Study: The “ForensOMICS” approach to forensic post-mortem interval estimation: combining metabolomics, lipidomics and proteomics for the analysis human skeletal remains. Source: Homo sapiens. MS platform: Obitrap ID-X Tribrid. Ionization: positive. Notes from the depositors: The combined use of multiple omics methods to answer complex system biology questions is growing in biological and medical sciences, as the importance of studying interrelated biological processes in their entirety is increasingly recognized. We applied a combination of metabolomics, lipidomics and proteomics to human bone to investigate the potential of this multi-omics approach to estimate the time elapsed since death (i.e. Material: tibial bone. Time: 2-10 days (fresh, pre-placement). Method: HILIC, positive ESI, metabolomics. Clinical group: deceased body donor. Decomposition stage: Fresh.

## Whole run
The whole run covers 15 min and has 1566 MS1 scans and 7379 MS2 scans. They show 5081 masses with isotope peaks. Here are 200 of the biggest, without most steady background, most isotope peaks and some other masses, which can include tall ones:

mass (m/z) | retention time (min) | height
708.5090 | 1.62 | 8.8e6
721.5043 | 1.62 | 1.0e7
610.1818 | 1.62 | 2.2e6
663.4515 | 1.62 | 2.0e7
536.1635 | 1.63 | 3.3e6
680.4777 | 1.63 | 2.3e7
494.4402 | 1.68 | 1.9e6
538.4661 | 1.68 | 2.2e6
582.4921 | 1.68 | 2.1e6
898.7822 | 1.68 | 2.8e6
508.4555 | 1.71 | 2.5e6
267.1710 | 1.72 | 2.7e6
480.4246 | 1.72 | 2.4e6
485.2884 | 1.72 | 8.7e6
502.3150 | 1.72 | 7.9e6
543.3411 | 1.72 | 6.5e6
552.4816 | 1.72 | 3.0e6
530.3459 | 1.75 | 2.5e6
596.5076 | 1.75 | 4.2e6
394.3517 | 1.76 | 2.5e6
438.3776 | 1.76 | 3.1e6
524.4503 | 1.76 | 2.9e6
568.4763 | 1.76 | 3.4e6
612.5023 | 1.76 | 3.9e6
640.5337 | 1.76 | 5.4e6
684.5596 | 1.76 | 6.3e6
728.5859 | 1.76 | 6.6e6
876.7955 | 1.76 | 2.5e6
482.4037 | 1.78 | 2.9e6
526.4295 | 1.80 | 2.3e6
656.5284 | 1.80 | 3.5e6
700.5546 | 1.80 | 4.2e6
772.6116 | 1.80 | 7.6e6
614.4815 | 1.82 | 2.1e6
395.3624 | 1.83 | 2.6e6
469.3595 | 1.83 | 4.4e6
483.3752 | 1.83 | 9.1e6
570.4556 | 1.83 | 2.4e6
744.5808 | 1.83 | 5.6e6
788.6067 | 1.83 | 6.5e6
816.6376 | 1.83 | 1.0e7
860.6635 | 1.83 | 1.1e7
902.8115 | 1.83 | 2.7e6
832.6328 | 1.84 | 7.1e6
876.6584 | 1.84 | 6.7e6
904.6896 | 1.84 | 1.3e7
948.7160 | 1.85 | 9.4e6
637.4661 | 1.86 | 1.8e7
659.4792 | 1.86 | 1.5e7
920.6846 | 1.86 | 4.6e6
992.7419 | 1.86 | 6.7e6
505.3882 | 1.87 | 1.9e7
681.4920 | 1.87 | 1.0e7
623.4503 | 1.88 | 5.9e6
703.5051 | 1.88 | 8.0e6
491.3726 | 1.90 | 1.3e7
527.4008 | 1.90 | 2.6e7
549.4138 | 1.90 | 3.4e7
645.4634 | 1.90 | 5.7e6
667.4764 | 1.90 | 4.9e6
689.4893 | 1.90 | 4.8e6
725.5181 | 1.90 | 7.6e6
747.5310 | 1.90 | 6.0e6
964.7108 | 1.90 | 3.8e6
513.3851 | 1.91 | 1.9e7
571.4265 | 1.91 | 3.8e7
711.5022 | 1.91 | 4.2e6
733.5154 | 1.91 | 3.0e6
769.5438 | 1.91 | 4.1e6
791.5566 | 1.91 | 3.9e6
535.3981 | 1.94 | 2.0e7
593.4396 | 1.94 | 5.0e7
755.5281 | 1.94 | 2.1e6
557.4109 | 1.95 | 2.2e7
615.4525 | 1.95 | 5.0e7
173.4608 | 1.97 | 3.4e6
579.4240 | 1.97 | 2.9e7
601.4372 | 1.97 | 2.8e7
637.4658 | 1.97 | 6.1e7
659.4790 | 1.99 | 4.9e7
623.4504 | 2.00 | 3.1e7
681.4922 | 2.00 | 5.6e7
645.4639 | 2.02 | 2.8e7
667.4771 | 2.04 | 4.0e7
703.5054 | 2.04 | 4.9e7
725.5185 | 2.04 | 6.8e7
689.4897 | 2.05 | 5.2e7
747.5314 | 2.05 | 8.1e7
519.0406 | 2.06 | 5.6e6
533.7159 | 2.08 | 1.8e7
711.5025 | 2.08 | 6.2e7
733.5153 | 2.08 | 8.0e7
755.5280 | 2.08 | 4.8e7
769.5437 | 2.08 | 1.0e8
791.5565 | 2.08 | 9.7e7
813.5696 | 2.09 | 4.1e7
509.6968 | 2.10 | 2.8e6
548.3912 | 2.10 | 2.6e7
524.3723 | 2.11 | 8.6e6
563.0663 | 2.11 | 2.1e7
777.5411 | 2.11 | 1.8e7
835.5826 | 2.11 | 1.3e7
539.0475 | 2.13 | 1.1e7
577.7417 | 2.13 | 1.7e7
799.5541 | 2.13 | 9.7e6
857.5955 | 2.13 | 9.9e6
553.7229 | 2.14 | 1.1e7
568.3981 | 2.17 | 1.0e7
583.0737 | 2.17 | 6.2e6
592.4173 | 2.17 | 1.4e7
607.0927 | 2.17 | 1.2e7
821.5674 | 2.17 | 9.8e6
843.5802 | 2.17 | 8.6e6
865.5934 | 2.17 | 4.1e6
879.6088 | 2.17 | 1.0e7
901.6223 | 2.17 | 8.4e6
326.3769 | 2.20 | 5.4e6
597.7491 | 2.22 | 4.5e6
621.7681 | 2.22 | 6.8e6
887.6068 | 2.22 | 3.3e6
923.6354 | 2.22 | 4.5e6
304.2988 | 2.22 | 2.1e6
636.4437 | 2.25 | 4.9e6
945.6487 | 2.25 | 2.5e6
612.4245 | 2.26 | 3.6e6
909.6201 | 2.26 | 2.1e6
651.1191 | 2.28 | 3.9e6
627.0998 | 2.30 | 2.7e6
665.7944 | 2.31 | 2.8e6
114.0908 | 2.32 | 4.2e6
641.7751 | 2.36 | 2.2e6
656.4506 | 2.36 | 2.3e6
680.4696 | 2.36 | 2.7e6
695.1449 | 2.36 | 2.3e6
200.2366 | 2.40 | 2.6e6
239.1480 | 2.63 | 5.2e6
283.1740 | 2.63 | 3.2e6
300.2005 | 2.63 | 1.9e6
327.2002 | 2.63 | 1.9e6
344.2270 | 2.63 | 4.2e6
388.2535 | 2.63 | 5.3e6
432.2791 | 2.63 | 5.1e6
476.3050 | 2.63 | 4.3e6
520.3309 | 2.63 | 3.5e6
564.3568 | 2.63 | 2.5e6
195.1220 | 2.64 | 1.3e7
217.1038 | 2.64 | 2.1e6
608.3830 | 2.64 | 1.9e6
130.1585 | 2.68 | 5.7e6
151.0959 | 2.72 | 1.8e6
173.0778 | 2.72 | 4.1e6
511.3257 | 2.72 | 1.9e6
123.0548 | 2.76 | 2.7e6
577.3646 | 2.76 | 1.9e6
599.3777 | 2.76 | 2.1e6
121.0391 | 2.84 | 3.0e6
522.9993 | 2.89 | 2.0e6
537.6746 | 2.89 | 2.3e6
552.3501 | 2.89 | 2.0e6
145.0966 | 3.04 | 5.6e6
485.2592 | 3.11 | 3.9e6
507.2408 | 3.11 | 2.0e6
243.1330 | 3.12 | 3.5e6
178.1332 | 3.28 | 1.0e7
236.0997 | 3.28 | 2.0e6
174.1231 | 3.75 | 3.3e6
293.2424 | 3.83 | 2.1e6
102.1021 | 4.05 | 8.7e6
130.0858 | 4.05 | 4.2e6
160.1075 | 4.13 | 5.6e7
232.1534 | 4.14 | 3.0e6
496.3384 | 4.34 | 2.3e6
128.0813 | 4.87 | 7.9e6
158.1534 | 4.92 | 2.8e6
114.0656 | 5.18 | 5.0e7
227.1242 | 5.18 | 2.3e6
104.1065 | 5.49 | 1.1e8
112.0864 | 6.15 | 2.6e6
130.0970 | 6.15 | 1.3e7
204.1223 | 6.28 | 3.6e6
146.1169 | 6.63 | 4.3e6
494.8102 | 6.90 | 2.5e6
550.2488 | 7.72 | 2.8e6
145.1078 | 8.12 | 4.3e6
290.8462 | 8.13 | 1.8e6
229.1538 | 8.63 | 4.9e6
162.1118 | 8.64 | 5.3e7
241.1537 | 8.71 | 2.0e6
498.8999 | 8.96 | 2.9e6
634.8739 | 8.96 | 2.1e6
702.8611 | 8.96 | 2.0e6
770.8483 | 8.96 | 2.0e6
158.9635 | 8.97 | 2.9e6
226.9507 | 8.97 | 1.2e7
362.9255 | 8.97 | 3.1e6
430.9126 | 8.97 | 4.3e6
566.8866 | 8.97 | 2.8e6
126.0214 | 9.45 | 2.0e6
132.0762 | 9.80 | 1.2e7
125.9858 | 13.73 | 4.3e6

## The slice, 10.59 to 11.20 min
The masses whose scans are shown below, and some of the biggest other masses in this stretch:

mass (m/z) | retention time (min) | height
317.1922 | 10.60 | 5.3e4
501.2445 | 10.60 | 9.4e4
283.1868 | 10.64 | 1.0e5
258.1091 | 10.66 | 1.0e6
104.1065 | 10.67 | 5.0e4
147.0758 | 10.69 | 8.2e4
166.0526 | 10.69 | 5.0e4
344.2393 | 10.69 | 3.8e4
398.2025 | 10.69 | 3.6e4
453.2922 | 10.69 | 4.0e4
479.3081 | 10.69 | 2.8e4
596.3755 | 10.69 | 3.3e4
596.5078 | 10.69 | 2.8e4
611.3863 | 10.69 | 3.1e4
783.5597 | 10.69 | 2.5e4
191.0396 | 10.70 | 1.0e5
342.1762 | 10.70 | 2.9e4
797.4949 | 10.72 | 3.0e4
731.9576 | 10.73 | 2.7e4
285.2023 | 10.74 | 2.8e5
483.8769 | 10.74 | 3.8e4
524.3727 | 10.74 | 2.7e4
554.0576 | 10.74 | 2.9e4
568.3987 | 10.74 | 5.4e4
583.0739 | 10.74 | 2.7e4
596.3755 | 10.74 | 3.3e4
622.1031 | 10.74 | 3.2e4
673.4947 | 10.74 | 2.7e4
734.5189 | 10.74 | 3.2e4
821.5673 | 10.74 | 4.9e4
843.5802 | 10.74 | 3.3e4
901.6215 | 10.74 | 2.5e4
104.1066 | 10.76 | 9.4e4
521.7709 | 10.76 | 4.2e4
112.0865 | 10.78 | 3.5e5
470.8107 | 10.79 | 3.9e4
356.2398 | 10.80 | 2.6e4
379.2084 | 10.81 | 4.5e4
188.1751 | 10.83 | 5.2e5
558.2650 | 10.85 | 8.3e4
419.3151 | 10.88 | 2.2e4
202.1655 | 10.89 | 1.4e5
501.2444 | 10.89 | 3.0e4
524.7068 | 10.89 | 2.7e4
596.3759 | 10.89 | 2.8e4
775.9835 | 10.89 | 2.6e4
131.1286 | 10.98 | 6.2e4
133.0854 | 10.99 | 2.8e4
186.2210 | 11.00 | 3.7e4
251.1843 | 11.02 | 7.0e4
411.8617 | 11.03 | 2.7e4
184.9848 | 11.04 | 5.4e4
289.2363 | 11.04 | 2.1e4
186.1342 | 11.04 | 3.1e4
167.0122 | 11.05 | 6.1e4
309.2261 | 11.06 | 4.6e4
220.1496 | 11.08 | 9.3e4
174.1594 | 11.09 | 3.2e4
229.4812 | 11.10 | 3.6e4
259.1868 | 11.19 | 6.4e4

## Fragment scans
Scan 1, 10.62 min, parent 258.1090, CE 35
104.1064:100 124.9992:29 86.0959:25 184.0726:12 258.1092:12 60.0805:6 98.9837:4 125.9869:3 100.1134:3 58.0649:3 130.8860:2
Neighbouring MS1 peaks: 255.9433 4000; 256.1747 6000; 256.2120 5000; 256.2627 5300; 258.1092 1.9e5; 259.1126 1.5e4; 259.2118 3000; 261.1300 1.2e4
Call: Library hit: Glycero-3-phosphocholine; C8H20NO6P; [M+H]+; C[N+](C)(C)CCOP(=O)([O-])OCC(O)CO. Belongs to Lipids and lipid-like molecules > Glycerophospholipids.
Peak formulas, by exact mass:
- m/z 58.0649 C3H8N+
- m/z 60.0805 C3H10N+
- m/z 86.0959 C5H12N+
- m/z 98.9837 H4O4P+
- m/z 104.1064 C5H14NO+
- m/z 124.9992 C2H6O4P+
- m/z 184.0726 C5H15NO4P+ (loss of C3H6O2)
- m/z 258.1092 precursor

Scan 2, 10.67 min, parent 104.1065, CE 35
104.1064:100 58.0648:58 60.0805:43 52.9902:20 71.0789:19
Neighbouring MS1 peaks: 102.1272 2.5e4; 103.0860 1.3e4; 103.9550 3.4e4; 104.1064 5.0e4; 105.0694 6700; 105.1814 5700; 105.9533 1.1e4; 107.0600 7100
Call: Ion formula C5H14NO+; adduct and structure open. Confidence 1.00. Likely class: Organonitrogen compounds. May be an in-source fragment.
Peak formulas, by exact mass:
- m/z 58.0648 C3H8N+ (loss of C2H6O)
- m/z 60.0805 C3H10N+ (loss of C2H4O)
- m/z 104.1064 precursor

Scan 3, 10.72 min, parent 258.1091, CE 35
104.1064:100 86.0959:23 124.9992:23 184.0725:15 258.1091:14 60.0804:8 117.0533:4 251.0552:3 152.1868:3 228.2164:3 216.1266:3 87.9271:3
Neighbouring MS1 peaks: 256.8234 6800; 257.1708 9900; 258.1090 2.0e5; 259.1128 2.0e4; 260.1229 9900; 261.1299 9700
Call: [M]+ of Glycero-3-phosphocholine (C8H21NO6P); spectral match. C[N+](C)(C)CCOP(=O)(O)OCC(O)CO. (Lipids and lipid-like molecules > Glycerophospholipids).
Peak formulas, by exact mass:
- m/z 60.0804 C3H10N+
- m/z 86.0959 C5H12N+
- m/z 104.1064 C5H14NO+
- m/z 124.9992 C2H6O4P+
- m/z 184.0725 C5H15NO4P+ (loss of C3H6O2)
- m/z 258.1091 precursor

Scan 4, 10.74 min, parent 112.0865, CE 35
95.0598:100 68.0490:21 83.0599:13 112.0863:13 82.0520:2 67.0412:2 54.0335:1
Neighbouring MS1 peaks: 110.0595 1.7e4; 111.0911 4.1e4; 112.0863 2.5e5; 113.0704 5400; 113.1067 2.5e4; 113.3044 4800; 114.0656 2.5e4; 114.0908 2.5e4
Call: [M+H]+ of Histamine (C5H9N3); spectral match. NCCc1c[nH]cn1. Class: Organic nitrogen compounds > Organonitrogen compounds.
Peak formulas, by exact mass:
- m/z 54.0335 C3H4N+ (loss of C2H6N2)
- m/z 68.0490 C4H6N+ (loss of CH4N2)
- m/z 83.0599 C4H7N2+ (loss of CH3N)
- m/z 95.0598 C5H7N2+ (loss of NH3)
- m/z 112.0863 precursor

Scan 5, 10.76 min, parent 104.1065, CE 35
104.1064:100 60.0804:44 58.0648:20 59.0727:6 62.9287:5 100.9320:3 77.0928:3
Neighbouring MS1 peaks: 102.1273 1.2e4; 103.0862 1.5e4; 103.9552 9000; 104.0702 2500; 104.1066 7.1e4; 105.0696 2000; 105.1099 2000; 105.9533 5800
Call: Ion formula C5H14NO+; adduct and structure open. Confidence 1.00. Likely class: Organonitrogen compounds. May be an in-source fragment.
Peak formulas, by exact mass:
- m/z 58.0648 C3H8N+ (loss of C2H6O)
- m/z 60.0804 C3H10N+ (loss of C2H4O)
- m/z 104.1064 precursor

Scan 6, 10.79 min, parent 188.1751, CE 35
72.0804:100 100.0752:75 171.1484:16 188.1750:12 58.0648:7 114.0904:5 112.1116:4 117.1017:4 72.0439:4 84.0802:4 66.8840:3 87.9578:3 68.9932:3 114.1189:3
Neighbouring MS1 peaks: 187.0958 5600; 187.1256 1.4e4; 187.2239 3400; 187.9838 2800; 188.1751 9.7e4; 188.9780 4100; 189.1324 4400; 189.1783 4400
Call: [M+H]+, C9H21N3O, C(CCNC(C)=O)NCCCCN, N1-Acetylspermidine [level 2]. Belongs to Carboximidic acids and derivatives.
Peak formulas, by exact mass:
- m/z 58.0648 C3H8N+
- m/z 72.0439 C3H6NO+
- m/z 72.0804 C4H10N+
- m/z 84.0802 C5H10N+
- m/z 100.0752 C5H10NO+ (loss of C4H12N2)
- m/z 112.1116 C7H14N+ (loss of C2H8N2O)
- m/z 114.0904 C6H12NO+ (loss of C3H10N2)
- m/z 117.1017 C5H13N2O+ (loss of C4H9N)
- m/z 171.1484 C9H19N2O+ (loss of NH3)
- m/z 188.1750 precursor

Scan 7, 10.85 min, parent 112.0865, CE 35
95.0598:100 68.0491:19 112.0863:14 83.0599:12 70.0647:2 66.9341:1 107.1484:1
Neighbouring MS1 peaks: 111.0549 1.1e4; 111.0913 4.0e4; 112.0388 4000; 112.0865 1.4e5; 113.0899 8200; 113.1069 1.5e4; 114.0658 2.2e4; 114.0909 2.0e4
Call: Best structure, with high confidence: Histamine, NCCc1c[nH]cn1 (C5H9N3, [M+H]+). Confidence 0.97. Likely class: Organonitrogen compounds.
Structure candidates for C5H9N3 [M+H]+, most likely first:
- Histamine, NCCc1c[nH]cn1: 0.97
- something else: 0.03
Peak formulas, by exact mass:
- m/z 68.0491 C4H6N+ (loss of CH4N2)
- m/z 83.0599 C4H7N2+ (loss of CH3N)
- m/z 95.0598 C5H7N2+ (loss of NH3)
- m/z 112.0863 precursor

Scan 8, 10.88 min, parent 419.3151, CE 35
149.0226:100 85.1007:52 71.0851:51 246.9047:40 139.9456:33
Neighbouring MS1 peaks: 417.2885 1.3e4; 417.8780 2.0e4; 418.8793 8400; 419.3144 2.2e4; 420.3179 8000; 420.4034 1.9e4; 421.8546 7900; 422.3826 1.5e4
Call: Ion formula C26H43O4+; adduct and structure open. Confidence 1.00. Likely class: Benzene and substituted derivatives.
Structure candidates for C26H42O4 [M+H]+, most likely first:
- Diisononyl phthalate, CC(C)CCCCCCOC(=O)c1ccccc1C(=O)OCCCCCCC(C)C: 0.36
- Maxacalcitol, C=C1C(=CC=C2CCCC3(C)C2CCC3C(C)OCCC(C)(C)O)CC(O)CC1O: 0.07
- Octyl decyl phthalate, CCCCCCCCCCOC(=O)c1ccccc1C(=O)OCCCCCCCC: 0.04
- something else: 0.53
Peak formulas, by exact mass:
- m/z 71.0851 C5H11+
- m/z 85.1007 C6H13+
- m/z 149.0226 C8H5O3+

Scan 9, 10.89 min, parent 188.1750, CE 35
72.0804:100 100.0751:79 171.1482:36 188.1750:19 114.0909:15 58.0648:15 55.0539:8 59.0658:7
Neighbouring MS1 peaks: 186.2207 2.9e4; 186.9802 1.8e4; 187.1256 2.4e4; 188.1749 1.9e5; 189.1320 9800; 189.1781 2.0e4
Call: [M+H]+, C9H21N3O, CC(=O)NCCCNCCCCN, N1-Acetylspermidine [level 2]. Belongs to Organic acids and derivatives > Carboximidic acids and derivatives.
Peak formulas, by exact mass:
- m/z 58.0648 C3H8N+
- m/z 72.0804 C4H10N+
- m/z 100.0751 C5H10NO+ (loss of C4H12N2)
- m/z 114.0909 C6H12NO+ (loss of C3H10N2)
- m/z 171.1482 C9H19N2O+ (loss of NH3)
- m/z 188.1750 precursor

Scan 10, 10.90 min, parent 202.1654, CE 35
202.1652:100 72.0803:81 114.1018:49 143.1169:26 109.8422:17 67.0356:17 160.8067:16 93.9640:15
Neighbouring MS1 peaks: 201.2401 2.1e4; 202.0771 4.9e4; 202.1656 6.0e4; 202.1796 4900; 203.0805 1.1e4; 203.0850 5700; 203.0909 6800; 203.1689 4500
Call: C8H20N5O+; most likely C8H19N5O as [M+H]+. No structure assigned. Confidence 0.92. Likely class: Carboxylic acids and derivatives.
Peak formulas, by exact mass:
- m/z 72.0803 C4H10N+
- m/z 114.1018 C5H12N3+ (loss of C3H8N2O)
- m/z 143.1169 C7H15N2O+ (loss of CH5N3)
- m/z 202.1652 precursor

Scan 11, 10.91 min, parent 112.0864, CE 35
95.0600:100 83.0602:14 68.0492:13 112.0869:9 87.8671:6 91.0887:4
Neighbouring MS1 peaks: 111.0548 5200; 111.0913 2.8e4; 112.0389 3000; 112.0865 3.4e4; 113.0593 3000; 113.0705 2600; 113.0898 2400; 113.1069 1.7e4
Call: Best structure, with high confidence: Histamine, NCCc1c[nH]cn1 (C5H9N3, [M+H]+). Confidence 0.97. Likely class: Organonitrogen compounds.
Structure candidates for C5H9N3 [M+H]+, most likely first:
- Histamine, NCCc1c[nH]cn1: 0.97
- something else: 0.03
Peak formulas, by exact mass:
- m/z 68.0492 C4H6N+ (loss of CH4N2)
- m/z 83.0602 C4H7N2+ (loss of CH3N)
- m/z 95.0600 C5H7N2+ (loss of NH3)
- m/z 112.0869 precursor

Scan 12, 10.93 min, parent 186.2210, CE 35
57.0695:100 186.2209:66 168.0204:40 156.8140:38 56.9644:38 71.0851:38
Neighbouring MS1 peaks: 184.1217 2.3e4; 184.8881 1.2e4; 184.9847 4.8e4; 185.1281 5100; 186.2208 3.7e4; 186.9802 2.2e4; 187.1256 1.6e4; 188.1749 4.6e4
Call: Ion formula C12H28N+; adduct and structure open. Confidence 1.00. Likely class: Organonitrogen compounds.
Peak formulas, by exact mass:
- m/z 57.0695 C4H9+
- m/z 71.0851 C5H11+
- m/z 186.2209 precursor

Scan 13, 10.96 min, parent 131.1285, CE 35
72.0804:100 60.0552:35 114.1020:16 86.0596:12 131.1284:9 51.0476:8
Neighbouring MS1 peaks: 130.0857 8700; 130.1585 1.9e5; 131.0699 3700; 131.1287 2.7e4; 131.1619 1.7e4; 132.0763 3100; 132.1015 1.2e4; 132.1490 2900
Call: Best structure, with high confidence: Agmatine, N=C(N)NCCCCN (C5H14N4, [M+H]+). Confidence 0.94. Likely class: Organonitrogen compounds.
Structure candidates for C5H14N4 [M+H]+, most likely first:
- Agmatine, N=C(N)NCCCCN: 0.94
- something else: 0.06
Peak formulas, by exact mass:
- m/z 72.0804 C4H10N+ (loss of CH5N3)
- m/z 114.1020 C5H12N3+ (loss of NH3)
- m/z 131.1284 precursor

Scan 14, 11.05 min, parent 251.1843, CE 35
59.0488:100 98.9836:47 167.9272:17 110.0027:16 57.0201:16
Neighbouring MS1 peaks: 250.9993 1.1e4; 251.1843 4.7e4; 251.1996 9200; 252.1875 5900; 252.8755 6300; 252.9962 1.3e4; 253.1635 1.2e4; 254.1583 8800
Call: Tentative composition C12H27O5+. Confidence 0.62.
Structure candidates for C12H26O5 [M+H]+, most likely first:
- Tetrapropylene glycol, CC(O)COC(C)COC(C)COC(C)CO: 0.28
- something else: 0.72
Peak formulas, by exact mass:
- m/z 59.0488 C3H7O+

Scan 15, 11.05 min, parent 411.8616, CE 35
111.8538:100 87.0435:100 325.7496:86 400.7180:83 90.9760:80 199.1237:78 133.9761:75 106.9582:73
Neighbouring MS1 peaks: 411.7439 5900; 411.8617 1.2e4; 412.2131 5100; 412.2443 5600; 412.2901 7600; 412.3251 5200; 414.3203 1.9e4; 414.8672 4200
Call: Reads as inorganic or metal-containing ion. Confidence 0.65. The spectrum may be mixed.

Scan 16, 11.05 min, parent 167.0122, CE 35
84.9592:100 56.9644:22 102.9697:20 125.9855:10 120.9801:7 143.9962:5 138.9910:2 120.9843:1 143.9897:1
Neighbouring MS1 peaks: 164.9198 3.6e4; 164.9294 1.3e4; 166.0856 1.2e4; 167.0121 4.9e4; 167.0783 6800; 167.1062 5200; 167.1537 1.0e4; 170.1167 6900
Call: Reads as inorganic or metal-containing ion. Confidence 0.80.

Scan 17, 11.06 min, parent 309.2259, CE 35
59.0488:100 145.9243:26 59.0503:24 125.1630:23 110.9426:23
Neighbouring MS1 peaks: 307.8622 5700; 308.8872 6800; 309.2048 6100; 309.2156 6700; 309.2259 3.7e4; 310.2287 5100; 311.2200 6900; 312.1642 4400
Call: Tentatively PPG (5), CC(O)COC(C)COC(C)COC(C)COC(C)CO (C15H32O6, [M+H]+). This scan alone may not settle the call. Confidence 0.55.
Structure candidates for C15H32O6 [M+H]+, most likely first:
- PPG (5), CC(O)COC(C)COC(C)COC(C)COC(C)CO: 0.55
- something else: 0.45
Peak formulas, by exact mass:
- m/z 59.0488 C3H7O+

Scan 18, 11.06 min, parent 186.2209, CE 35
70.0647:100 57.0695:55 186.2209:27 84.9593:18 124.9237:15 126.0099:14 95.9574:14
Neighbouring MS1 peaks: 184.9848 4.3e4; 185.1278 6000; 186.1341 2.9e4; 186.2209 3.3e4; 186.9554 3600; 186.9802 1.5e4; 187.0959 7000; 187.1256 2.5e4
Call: Ion formula C12H28N+; adduct and structure open.

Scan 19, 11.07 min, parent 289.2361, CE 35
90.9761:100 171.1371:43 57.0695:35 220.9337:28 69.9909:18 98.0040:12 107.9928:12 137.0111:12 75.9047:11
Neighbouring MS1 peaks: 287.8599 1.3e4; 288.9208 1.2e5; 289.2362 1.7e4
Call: C16H33O4+; most likely C16H32O4 as [M+H]+. No structure assigned. Much of the strong signal is not assigned to this ion. The spectrum may be mixed.

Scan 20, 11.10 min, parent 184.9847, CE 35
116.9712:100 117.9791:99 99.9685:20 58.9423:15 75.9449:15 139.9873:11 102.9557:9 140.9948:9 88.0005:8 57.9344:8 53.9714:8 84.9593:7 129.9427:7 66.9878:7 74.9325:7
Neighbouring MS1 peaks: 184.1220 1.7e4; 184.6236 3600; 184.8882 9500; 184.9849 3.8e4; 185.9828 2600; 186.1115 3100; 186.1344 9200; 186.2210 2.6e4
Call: Reads as inorganic or metal-containing ion. Confidence 0.80.

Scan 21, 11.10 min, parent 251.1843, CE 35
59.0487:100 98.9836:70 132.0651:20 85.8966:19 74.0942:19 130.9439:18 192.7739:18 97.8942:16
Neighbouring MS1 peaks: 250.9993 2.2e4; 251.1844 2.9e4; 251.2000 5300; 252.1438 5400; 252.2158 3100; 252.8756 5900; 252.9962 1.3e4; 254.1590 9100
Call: Tentative composition C12H27O5+. This scan alone may not settle the call. Much of the strong signal is not assigned to this ion.

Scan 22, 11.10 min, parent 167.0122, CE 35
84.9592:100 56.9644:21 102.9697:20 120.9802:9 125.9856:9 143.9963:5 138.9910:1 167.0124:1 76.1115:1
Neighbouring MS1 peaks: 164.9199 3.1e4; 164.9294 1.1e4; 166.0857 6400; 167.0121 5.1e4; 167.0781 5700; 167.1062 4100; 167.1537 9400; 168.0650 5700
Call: Reads as inorganic or metal-containing ion. Confidence 0.80.

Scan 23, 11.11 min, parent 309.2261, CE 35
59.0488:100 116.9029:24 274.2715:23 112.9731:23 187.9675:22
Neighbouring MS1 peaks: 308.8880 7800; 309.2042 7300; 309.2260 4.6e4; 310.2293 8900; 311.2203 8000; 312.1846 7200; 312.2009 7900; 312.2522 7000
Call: Tentatively PPG (5), CC(O)COC(C)COC(C)COC(C)COC(C)CO (C15H32O6, [M+H]+). Confidence 0.60.
Structure candidates for C15H32O6 [M+H]+, most likely first:
- PPG (5), CC(O)COC(C)COC(C)COC(C)COC(C)CO: 0.60
- 1,2,3-Tris((1-ethoxy)ethoxy)propane, CCOC(C)OCC(COC(C)OCC)OC(C)OCC: 0.05
- CC(O)COCC(C)OC(C)COCC(C)OC(C)CO: 0.03
- something else: 0.32
Peak formulas, by exact mass:
- m/z 59.0488 C3H7O+

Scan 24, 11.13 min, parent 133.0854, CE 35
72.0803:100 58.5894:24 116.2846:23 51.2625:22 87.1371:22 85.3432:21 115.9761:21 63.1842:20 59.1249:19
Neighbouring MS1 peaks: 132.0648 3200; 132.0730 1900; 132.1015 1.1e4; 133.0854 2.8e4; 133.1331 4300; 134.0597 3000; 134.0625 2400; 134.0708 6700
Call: Ion formula C6H13O3+; adduct and structure open. This scan alone may not settle the call. Much of the strong signal is not assigned to this ion.

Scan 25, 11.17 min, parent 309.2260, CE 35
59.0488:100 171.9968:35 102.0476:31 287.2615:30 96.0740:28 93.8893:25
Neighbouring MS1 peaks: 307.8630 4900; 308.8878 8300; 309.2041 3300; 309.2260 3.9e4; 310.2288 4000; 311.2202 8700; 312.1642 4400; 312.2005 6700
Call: Tentatively PPG (5), CC(O)COC(C)COC(C)COC(C)COC(C)CO (C15H32O6, [M+H]+).

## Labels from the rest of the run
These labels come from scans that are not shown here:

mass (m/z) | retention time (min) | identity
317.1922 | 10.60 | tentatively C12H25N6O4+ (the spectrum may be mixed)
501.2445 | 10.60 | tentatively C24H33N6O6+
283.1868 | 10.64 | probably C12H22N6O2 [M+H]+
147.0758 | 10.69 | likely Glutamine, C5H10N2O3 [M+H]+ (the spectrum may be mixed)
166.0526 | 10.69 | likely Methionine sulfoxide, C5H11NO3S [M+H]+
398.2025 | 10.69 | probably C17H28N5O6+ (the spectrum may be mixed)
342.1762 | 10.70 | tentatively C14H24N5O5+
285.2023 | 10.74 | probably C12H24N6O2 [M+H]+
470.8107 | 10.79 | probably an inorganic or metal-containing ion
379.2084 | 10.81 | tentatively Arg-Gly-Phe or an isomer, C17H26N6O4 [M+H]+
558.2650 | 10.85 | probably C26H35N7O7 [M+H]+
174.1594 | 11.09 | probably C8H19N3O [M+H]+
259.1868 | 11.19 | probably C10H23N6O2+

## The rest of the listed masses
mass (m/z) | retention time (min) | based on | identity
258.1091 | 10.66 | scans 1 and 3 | putatively Glycero-3-phosphocholine, C8H20NO6P [M+H]+
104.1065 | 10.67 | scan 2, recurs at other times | C5H14NO+ (perhaps background, or a peak's tail)
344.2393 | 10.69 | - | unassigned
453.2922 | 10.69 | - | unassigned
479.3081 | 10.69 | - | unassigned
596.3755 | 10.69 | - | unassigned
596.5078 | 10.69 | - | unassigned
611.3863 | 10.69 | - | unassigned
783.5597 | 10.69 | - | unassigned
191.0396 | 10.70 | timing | probably [M+2Na-H]+ of the molecule that gives 147.0758 (likely Glutamine)
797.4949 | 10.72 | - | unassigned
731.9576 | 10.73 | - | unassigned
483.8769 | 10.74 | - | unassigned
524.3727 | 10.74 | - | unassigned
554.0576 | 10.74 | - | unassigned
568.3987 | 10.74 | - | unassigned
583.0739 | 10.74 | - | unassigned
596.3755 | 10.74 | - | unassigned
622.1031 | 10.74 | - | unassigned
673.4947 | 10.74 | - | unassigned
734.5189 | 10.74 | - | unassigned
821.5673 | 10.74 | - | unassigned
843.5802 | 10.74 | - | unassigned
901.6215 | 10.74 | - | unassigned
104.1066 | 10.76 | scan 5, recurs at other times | C5H14NO+ (perhaps background, or a peak's tail)
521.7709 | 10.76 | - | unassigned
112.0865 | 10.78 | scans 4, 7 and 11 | putatively Histamine, C5H9N3 [M+H]+
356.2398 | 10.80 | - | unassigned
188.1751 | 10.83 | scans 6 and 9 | putatively N1-Acetylspermidine, C9H21N3O [M+H]+
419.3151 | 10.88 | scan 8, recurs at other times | C26H43O4+ (perhaps background, or a peak's tail)
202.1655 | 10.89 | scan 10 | probably C8H19N5O [M+H]+
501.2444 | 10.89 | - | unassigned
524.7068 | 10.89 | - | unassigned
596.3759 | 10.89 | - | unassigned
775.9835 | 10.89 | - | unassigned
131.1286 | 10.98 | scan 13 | Agmatine, C5H14N4 [M+H]+
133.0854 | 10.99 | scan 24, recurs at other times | probably C6H13O3+ (the spectrum may be mixed) (perhaps background, or a peak's tail)
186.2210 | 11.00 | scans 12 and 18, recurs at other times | C12H28N+ (perhaps background, or a peak's tail)
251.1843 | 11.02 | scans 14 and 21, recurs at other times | tentatively C12H27O5+ (perhaps background, or a peak's tail)
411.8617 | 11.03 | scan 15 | probably an inorganic or metal-containing ion
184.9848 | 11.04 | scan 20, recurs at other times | probably an inorganic or metal-containing ion (perhaps background, or a peak's tail)
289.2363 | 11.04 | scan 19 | probably C16H32O4 [M+H]+ (the spectrum may be mixed)
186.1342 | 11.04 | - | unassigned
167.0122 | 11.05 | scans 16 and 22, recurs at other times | probably an inorganic or metal-containing ion (perhaps background, or a peak's tail)
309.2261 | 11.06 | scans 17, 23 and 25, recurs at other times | tentatively PPG (5), C15H32O6 [M+H]+, usually a lab contaminant (perhaps background, or a peak's tail)
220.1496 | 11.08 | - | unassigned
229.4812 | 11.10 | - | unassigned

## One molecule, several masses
- At 10.69 min, 2 masses probably come from one molecule, likely Glutamine (C5H10N2O3): 147.0758 [M+H]+ and 191.0396 [M+2Na-H]+.